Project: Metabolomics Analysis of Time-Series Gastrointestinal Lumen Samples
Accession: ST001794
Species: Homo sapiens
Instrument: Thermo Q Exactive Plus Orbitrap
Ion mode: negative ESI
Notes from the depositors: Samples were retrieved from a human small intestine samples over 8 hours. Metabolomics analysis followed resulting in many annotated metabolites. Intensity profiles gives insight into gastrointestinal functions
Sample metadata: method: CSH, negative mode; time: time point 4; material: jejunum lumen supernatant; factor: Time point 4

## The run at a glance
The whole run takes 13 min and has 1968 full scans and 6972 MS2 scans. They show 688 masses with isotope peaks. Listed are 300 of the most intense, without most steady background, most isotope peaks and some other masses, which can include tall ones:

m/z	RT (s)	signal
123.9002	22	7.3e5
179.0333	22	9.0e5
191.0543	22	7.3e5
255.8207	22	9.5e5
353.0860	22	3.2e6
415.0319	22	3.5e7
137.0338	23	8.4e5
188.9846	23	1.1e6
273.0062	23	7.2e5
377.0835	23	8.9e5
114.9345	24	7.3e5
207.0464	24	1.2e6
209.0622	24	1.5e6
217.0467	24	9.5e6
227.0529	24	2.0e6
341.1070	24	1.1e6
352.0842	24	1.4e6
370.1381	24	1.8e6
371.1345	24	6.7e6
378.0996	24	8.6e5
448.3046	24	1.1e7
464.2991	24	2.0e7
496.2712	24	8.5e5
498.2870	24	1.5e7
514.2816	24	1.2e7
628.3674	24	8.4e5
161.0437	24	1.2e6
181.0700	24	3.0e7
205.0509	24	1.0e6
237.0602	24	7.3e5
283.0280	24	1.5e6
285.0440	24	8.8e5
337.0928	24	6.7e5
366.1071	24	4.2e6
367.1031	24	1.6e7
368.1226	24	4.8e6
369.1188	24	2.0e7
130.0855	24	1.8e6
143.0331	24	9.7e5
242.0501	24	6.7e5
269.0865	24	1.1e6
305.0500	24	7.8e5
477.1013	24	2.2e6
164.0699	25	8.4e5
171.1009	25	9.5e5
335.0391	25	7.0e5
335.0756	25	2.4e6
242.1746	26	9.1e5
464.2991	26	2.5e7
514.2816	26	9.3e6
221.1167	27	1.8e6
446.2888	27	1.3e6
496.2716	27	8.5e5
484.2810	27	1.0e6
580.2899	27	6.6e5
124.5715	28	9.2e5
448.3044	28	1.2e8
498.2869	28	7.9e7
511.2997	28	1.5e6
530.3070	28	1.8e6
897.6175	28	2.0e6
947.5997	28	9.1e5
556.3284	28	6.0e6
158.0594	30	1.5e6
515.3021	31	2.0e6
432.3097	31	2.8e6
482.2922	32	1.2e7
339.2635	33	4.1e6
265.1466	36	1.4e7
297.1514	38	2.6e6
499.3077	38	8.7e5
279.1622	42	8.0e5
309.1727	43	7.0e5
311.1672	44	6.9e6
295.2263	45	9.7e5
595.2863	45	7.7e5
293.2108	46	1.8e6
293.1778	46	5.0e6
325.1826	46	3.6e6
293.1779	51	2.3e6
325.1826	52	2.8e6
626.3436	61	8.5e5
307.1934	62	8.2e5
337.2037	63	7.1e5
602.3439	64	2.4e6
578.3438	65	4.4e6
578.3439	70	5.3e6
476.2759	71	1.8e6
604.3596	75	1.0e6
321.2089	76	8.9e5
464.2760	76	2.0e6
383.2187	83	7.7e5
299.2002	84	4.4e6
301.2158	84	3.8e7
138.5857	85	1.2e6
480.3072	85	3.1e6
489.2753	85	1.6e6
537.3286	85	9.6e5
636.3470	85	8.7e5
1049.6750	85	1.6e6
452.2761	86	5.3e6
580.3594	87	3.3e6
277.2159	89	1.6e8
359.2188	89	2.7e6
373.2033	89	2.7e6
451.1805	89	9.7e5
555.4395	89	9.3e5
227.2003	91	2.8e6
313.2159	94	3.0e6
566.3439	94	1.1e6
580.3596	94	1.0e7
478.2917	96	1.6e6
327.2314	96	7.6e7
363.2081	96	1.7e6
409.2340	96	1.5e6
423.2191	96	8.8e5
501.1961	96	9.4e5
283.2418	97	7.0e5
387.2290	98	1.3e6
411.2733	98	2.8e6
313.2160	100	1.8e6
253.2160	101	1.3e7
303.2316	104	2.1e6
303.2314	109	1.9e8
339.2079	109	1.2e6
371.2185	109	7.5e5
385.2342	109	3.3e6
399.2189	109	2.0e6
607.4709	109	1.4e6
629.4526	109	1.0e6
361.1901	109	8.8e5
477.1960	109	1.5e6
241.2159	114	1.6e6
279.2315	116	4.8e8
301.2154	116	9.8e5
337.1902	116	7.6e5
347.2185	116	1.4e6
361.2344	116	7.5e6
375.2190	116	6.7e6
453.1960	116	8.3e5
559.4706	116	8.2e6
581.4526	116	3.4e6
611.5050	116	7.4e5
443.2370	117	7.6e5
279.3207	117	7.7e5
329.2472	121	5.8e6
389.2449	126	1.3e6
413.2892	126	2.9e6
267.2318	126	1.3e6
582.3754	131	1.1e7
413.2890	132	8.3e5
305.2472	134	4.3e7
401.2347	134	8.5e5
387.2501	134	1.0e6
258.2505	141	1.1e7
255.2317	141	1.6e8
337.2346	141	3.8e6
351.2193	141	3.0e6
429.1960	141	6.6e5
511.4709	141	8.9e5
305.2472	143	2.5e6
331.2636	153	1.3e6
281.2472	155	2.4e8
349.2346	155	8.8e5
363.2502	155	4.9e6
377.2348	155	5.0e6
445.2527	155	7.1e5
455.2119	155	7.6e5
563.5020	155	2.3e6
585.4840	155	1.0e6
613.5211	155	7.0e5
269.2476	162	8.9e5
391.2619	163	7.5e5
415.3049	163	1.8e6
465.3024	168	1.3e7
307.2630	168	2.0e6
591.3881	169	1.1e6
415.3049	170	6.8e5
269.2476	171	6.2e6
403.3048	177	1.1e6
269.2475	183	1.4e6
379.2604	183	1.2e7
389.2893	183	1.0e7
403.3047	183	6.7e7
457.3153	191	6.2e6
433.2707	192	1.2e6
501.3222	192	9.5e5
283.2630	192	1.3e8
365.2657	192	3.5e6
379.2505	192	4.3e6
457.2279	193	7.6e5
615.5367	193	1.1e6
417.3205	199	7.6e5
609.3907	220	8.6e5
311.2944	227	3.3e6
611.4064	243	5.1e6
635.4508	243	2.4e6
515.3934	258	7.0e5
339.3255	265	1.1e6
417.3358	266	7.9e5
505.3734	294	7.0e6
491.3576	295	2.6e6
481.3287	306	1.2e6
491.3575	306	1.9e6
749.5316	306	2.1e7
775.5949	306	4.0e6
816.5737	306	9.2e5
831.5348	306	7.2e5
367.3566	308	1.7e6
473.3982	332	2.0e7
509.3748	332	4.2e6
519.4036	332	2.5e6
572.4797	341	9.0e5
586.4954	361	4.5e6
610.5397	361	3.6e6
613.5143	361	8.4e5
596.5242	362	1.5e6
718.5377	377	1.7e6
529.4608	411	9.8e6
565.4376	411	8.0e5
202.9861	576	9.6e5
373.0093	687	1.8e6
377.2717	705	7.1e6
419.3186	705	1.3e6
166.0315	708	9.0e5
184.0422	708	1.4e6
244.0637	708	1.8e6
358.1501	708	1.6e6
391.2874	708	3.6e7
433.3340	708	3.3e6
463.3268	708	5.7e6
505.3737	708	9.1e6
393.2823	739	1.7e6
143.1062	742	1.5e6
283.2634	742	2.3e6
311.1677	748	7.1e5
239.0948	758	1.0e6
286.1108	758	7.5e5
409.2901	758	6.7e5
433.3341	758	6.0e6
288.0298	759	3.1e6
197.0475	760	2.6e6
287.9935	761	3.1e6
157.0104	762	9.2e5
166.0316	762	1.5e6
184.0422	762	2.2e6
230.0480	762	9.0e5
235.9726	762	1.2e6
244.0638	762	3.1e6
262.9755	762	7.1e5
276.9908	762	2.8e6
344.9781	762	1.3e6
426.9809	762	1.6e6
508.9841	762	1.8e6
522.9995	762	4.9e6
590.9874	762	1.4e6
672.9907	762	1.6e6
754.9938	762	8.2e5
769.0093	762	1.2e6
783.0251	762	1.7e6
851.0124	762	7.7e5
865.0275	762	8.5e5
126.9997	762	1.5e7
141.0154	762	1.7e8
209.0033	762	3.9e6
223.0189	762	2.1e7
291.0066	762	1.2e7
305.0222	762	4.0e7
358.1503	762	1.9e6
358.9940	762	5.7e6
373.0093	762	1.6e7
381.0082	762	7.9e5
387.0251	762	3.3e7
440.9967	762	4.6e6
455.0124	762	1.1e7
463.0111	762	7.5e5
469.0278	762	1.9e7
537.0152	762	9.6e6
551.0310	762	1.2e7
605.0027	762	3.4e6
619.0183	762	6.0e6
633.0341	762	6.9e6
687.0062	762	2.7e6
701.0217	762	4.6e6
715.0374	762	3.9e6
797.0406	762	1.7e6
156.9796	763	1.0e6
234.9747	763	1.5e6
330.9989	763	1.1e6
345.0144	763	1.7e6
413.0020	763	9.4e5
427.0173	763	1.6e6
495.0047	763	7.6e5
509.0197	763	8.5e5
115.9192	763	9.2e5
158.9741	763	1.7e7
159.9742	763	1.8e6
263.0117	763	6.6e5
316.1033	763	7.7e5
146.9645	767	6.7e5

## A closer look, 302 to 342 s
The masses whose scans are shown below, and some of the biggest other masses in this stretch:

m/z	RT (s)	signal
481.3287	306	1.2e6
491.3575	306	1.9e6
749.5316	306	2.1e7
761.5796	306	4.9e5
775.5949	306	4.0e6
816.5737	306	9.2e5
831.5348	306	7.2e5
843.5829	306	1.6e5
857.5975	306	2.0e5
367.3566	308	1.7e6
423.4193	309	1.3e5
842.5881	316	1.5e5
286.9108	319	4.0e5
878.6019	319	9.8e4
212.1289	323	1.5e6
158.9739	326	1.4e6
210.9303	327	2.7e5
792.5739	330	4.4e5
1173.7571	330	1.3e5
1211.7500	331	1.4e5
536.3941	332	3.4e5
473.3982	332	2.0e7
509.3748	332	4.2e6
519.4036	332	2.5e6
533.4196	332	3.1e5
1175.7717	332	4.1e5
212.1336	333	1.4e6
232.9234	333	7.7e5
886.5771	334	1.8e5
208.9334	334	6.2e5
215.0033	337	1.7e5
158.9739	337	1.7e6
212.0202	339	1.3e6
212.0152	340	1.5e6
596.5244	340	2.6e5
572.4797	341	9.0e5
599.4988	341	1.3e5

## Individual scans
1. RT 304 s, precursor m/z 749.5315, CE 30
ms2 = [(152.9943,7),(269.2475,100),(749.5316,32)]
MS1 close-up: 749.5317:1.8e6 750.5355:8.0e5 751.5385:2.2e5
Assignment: Lipid: PG 17:0_17:0 (C40H79O10P, [M-H]-).
Annotated peaks: 749.5316 C40H78O10P- (precursor) | 269.2475 C17H33O2- | 152.9943 C3H6O5P-

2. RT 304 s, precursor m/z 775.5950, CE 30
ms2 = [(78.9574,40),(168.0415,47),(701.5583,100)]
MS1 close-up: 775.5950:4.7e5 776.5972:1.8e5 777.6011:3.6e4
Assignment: Ion C42H84N2O8P-, likely [M+CH3COO]- of C40H81N2O6P; structure open. (p = 1.00).
Annotated peaks: 701.5583 C39H78N2O6P- (loss of C3H6O2) | 168.0415 C4H11NO4P-

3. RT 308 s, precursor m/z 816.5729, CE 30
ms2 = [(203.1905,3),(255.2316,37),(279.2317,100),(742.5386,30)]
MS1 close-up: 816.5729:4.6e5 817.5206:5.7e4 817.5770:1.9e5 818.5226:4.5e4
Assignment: phosphatidylcholine; PC 16:0_18:2; C42H80NO8P; [M+CH3COO]-.
Annotated peaks: 279.2317 C18H31O2- | 255.2316 C16H31O2-

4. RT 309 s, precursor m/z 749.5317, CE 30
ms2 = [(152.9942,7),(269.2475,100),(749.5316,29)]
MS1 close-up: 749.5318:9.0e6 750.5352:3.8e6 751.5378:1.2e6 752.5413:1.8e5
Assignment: Lipid: PG 17:0_17:0 (C40H79O10P, [M-H]-).
Annotated peaks: 749.5316 C40H78O10P- (precursor) | 269.2475 C17H33O2- | 152.9942 C3H6O5P-

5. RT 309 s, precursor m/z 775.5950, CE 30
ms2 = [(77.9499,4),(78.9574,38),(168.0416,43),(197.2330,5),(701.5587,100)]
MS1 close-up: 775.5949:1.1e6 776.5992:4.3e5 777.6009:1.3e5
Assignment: Ion C42H84N2O8P-, likely [M+CH3COO]- of C40H81N2O6P; structure open. (p = 1.00).
Annotated peaks: 701.5587 C39H78N2O6P- (loss of C3H6O2) | 168.0416 C4H11NO4P-

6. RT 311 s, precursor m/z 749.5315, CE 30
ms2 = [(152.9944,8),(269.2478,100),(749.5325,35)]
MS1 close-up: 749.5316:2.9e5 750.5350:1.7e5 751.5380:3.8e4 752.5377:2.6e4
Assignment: Fragments are those of a phosphatidylglycerol (or its isomer BMP). Mass fits PG 17:0_17:0, C40H79O10P, as [M-H]-.
Annotated peaks: 749.5325 C40H78O10P- (precursor) | 269.2478 C17H33O2- | 152.9944 C3H6O5P-

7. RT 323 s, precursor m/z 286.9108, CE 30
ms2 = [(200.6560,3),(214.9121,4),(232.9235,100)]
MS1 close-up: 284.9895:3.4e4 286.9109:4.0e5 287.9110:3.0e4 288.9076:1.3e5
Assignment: Likely inorganic or metal-containing ion. A better scan would help confirm this. (p = 0.78)

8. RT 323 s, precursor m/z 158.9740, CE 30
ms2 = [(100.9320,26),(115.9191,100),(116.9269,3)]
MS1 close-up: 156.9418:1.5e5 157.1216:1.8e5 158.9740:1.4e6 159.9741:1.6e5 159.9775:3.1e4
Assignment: Likely inorganic or metal-containing ion. (p = 0.80)

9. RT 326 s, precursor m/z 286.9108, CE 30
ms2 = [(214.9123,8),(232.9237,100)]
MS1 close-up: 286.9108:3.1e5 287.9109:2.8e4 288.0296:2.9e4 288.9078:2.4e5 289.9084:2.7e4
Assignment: Likely inorganic or metal-containing ion. A better scan would help confirm this. (p = 0.78)

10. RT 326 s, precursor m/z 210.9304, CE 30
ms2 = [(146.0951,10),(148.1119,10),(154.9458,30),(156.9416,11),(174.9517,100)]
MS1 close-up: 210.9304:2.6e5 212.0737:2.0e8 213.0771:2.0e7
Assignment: Likely inorganic or metal-containing ion. (p = 0.80)

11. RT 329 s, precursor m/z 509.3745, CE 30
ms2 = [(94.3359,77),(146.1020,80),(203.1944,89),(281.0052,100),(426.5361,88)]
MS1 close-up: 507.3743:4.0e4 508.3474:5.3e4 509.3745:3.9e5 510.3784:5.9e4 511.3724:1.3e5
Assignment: Best ion formula, uncertain: C31H54ClO3-. Another ion of the same compound would help confirm this. Much of the strong signal is not assigned to this ion.

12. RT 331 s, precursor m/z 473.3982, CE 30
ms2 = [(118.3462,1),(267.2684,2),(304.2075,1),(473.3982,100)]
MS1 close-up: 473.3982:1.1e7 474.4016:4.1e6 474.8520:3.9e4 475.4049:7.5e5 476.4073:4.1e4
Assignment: Comes out with scan 11, and the two masses fit one molecule, C31H54O3, as [M+Cl]- there and [M-H]- here. That would make the ion C31H53O3-.

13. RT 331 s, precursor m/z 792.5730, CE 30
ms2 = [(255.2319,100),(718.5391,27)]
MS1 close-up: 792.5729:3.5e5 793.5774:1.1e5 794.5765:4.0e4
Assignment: Best ion formula, uncertain: C42H83NO10P-. (p = 0.90).
Annotated peaks: 255.2319 C16H31O2-

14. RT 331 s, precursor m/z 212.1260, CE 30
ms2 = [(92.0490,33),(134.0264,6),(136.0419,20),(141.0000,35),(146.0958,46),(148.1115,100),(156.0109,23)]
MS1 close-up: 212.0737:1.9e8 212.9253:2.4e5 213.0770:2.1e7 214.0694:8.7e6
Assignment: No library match. Formula: undetermined. The spectrum may be mixed.

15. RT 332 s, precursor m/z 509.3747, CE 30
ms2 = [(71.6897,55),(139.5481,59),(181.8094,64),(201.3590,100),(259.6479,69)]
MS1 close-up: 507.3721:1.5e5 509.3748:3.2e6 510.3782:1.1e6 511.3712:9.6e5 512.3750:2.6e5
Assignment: Composition C31H54ClO3-; not identified further. Another ion of the same compound would help confirm this. Much of the strong signal is not assigned to this ion.

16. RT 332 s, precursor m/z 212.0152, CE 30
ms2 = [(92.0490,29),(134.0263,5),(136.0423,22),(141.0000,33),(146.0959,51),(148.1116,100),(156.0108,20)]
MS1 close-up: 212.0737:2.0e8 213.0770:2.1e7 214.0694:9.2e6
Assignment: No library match. Formula: undetermined.

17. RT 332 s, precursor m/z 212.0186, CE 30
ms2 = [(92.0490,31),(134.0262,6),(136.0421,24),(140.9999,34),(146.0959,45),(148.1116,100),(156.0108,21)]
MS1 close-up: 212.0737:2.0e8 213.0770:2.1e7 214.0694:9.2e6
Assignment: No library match. Formula: undetermined. The spectrum may be mixed.

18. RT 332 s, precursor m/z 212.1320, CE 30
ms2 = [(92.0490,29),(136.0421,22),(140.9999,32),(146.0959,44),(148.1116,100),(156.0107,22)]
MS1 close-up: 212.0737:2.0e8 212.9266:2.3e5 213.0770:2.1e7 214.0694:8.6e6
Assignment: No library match. Formula: undetermined. The spectrum may be mixed.

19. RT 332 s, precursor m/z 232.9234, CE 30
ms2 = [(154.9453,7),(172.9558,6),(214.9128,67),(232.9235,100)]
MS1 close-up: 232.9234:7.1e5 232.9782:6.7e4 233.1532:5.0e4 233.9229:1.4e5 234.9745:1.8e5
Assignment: Likely inorganic or metal-containing ion. (p = 0.80)

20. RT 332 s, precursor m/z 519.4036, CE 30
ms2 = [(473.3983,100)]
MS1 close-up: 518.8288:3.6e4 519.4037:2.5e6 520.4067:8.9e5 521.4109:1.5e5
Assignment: Comes out with scan 11, and together they fit one molecule, C31H54O3, as [M+Cl]- there and [M+HCOO]- here. That would make the ion C32H55O5-.
Annotated peaks: 473.3983 C31H53O3- (loss of CH2O2)

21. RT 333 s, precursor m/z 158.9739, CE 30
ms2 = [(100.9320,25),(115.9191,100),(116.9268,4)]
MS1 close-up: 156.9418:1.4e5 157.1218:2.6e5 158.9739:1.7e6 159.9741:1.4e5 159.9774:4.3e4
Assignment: Likely inorganic or metal-containing ion. (p = 0.80)

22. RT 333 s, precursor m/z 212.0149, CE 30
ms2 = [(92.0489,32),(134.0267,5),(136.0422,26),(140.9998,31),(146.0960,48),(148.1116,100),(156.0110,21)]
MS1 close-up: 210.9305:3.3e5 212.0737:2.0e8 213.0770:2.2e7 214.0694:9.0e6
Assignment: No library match. Formula: undetermined. The spectrum may be mixed.

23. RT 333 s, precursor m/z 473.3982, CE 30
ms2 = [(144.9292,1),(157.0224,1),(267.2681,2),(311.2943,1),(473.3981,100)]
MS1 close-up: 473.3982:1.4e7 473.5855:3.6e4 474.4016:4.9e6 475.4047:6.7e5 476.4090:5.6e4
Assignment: Appears at about the same time as scan 11, and together they fit one molecule, C31H54O3, as [M+Cl]- there and [M-H]- here. The ion is then C31H53O3-.
Annotated peaks: 473.3981 C31H53O3- (precursor) | 311.2943 C20H39O2- | 267.2681 C18H35O-
Structure candidates for C31H54O3 [M-H]-, most likely first: octadecyl 3-(3-butan-2-yl-4-hydroxyphenyl)propanoate, CCCCCCCCCCCCCCCCCCOC(=O)CCc1ccc(O)c(C(C)CC)c1 (23%) | octadecyl 2-[(4-hydroxyphenyl)methyl]-3,3-dimethylbutanoate, CCCCCCCCCCCCCCCCCCOC(=O)C(Cc1ccc(O)cc1)C(C)(C)C (11%) | octadecyl 3-(4-hydroxyphenyl)-4,4-dimethylpentanoate, CCCCCCCCCCCCCCCCCCOC(=O)CC(c1ccc(O)cc1)C(C)(C)C (9%) | octadecyl 3-(4-hydroxyphenyl)heptanoate, CCCCCCCCCCCCCCCCCCOC(=O)CC(CCCC)c1ccc(O)cc1 (8%) | octadecyl 3-(2-butyl-4-hydroxyphenyl)propanoate, CCCCCCCCCCCCCCCCCCOC(=O)CCc1ccc(O)cc1CCCC (6%) | something else (43%)

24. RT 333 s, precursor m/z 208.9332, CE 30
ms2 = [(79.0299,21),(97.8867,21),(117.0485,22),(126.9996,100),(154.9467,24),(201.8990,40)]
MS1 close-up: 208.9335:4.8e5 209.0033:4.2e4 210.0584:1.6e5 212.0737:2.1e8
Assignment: Likely inorganic or metal-containing ion. A better scan would help confirm this. (p = 0.78)

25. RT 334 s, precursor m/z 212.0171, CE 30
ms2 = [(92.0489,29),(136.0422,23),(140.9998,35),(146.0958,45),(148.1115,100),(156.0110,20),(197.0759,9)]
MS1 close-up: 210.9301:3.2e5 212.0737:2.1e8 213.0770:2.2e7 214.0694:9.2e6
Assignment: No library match. Formula: undetermined. The spectrum may be mixed.

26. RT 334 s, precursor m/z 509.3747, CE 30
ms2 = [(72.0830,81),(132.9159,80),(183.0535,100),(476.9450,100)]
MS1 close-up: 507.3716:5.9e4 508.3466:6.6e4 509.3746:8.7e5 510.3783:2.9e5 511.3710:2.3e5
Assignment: Elutes with scan 23, and together they fit one molecule, C31H54O3, as [M-H]- there and [M+Cl]- here. The ion is then C31H54ClO3-.

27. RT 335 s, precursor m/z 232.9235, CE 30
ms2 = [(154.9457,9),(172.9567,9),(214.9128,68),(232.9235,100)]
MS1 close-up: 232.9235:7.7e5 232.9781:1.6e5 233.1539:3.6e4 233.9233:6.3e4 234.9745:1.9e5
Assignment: Likely inorganic or metal-containing ion. (p = 0.80)

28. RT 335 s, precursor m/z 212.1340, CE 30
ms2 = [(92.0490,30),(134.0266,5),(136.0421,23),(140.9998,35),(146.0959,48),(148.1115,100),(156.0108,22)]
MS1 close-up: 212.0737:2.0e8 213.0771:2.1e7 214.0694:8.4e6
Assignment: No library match. Formula: undetermined. The spectrum may be mixed.

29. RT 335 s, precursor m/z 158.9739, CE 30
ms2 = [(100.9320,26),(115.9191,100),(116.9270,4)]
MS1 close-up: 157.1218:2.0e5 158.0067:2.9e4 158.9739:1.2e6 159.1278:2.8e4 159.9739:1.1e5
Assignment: Likely inorganic or metal-containing ion. (p = 0.80)

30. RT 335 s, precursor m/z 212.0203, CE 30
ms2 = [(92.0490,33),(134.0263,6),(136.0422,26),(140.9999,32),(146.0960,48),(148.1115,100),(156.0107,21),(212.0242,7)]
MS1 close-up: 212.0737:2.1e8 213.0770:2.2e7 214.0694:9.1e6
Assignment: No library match. Formula: undetermined. The spectrum may be mixed.

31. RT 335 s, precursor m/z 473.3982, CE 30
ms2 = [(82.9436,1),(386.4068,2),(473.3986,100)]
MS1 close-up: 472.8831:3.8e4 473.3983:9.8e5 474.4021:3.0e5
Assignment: Appears at about the same time as scan 11, and the two masses fit one molecule, C31H54O3, as [M+Cl]- there and [M-H]- here. So this ion is probably C31H53O3-.

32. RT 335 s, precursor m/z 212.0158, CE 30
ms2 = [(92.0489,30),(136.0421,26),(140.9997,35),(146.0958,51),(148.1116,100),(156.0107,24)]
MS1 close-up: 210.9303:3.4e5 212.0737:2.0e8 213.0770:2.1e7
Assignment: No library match. Formula: undetermined. The spectrum may be mixed.

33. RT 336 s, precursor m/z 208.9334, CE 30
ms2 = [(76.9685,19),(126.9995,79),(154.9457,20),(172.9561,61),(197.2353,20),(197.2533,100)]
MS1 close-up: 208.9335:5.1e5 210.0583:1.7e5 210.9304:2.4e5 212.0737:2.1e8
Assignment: Likely inorganic or metal-containing ion. A better scan would help confirm this. (p = 0.78)

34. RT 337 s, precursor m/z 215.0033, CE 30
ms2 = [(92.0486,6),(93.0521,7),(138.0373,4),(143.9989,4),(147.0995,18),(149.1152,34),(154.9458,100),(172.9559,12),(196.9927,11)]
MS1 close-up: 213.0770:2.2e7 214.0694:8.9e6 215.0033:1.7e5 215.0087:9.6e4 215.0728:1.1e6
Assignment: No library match. Formula: undetermined. The spectrum may be mixed.

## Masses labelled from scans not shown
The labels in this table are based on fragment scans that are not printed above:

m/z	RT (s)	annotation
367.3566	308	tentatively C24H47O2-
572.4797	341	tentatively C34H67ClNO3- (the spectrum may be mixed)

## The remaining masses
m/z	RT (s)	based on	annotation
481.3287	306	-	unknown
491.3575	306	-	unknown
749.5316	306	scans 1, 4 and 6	PG 17:0_17:0 or its isomer BMP, C40H79O10P [M-H]-
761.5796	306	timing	probably [M+HCOO]- of the molecule that gives 775.5949 (C40H81N2O6P)
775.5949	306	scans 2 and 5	probably C40H81N2O6P [M+CH3COO]-
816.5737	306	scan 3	PC 16:0_18:2, C42H80NO8P [M+CH3COO]-
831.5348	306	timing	probably [M-H+CH3COONa]- of the molecule that gives 749.5316 (PG 17:0_17:0 or its isomer BMP)
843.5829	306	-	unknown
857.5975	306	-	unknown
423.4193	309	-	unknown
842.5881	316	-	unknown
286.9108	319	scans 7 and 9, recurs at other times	probably an inorganic or metal-containing ion (perhaps background, or a peak's tail)
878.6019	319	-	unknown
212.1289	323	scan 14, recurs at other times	unknown (perhaps background, or a peak's tail)
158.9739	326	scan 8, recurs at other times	probably an inorganic or metal-containing ion (perhaps background, or a peak's tail)
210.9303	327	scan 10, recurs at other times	probably an inorganic or metal-containing ion (perhaps background, or a peak's tail)
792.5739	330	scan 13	tentatively C42H83NO10P-
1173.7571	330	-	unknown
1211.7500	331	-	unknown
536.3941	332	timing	probably [M+NO3]- of the molecule that gives 473.3982 (C31H54O3)
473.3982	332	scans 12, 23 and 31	probably C31H54O3 [M-H]-
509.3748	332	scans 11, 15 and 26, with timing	probably [M+Cl]- of the molecule that gives 473.3982 (C31H54O3)
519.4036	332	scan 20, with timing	probably [M+HCOO]- of the molecule that gives 473.3982 (C31H54O3)
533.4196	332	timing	probably [M+CH3COO]- of the molecule that gives 473.3982 (C31H54O3)
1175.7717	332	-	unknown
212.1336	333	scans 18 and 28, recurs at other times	unknown (perhaps background, or a peak's tail)
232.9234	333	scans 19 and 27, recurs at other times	probably an inorganic or metal-containing ion (perhaps background, or a peak's tail)
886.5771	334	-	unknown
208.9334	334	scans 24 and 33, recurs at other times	probably an inorganic or metal-containing ion (perhaps background, or a peak's tail)
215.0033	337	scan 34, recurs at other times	unknown (perhaps background, or a peak's tail)
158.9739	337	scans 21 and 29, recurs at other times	probably an inorganic or metal-containing ion (perhaps background, or a peak's tail)
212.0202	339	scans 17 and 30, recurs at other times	unknown (perhaps background, or a peak's tail)
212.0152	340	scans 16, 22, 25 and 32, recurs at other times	unknown (perhaps background, or a peak's tail)
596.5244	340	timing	probably [M+CH3COO]- of the molecule that gives 572.4797 (tentatively C34H67NO3)
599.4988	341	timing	probably [M+NO3]- of the molecule that gives 572.4797 (tentatively C34H67NO3)

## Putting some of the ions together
- At 306 s, 2 masses probably come from one molecule, PG 17:0_17:0 or its isomer BMP (C40H79O10P): 749.5316 [M-H]- and 831.5348 [M-H+CH3COONa]-.
- At 306 s, 2 masses probably come from one molecule, C40H81N2O6P: 775.5949 [M+CH3COO]- and 761.5796 [M+HCOO]-.
- At 332 s, 5 masses probably come from one molecule, C31H54O3: 473.3982 [M-H]-, 519.4036 [M+HCOO]-, 533.4196 [M+CH3COO]-, 509.3748 [M+Cl]- and 536.3941 [M+NO3]-.
- At 341 s, 3 masses probably come from one molecule, C34H67NO3: 572.4797 [M+Cl]-, 596.5244 [M+CH3COO]- and 599.4988 [M+NO3]-.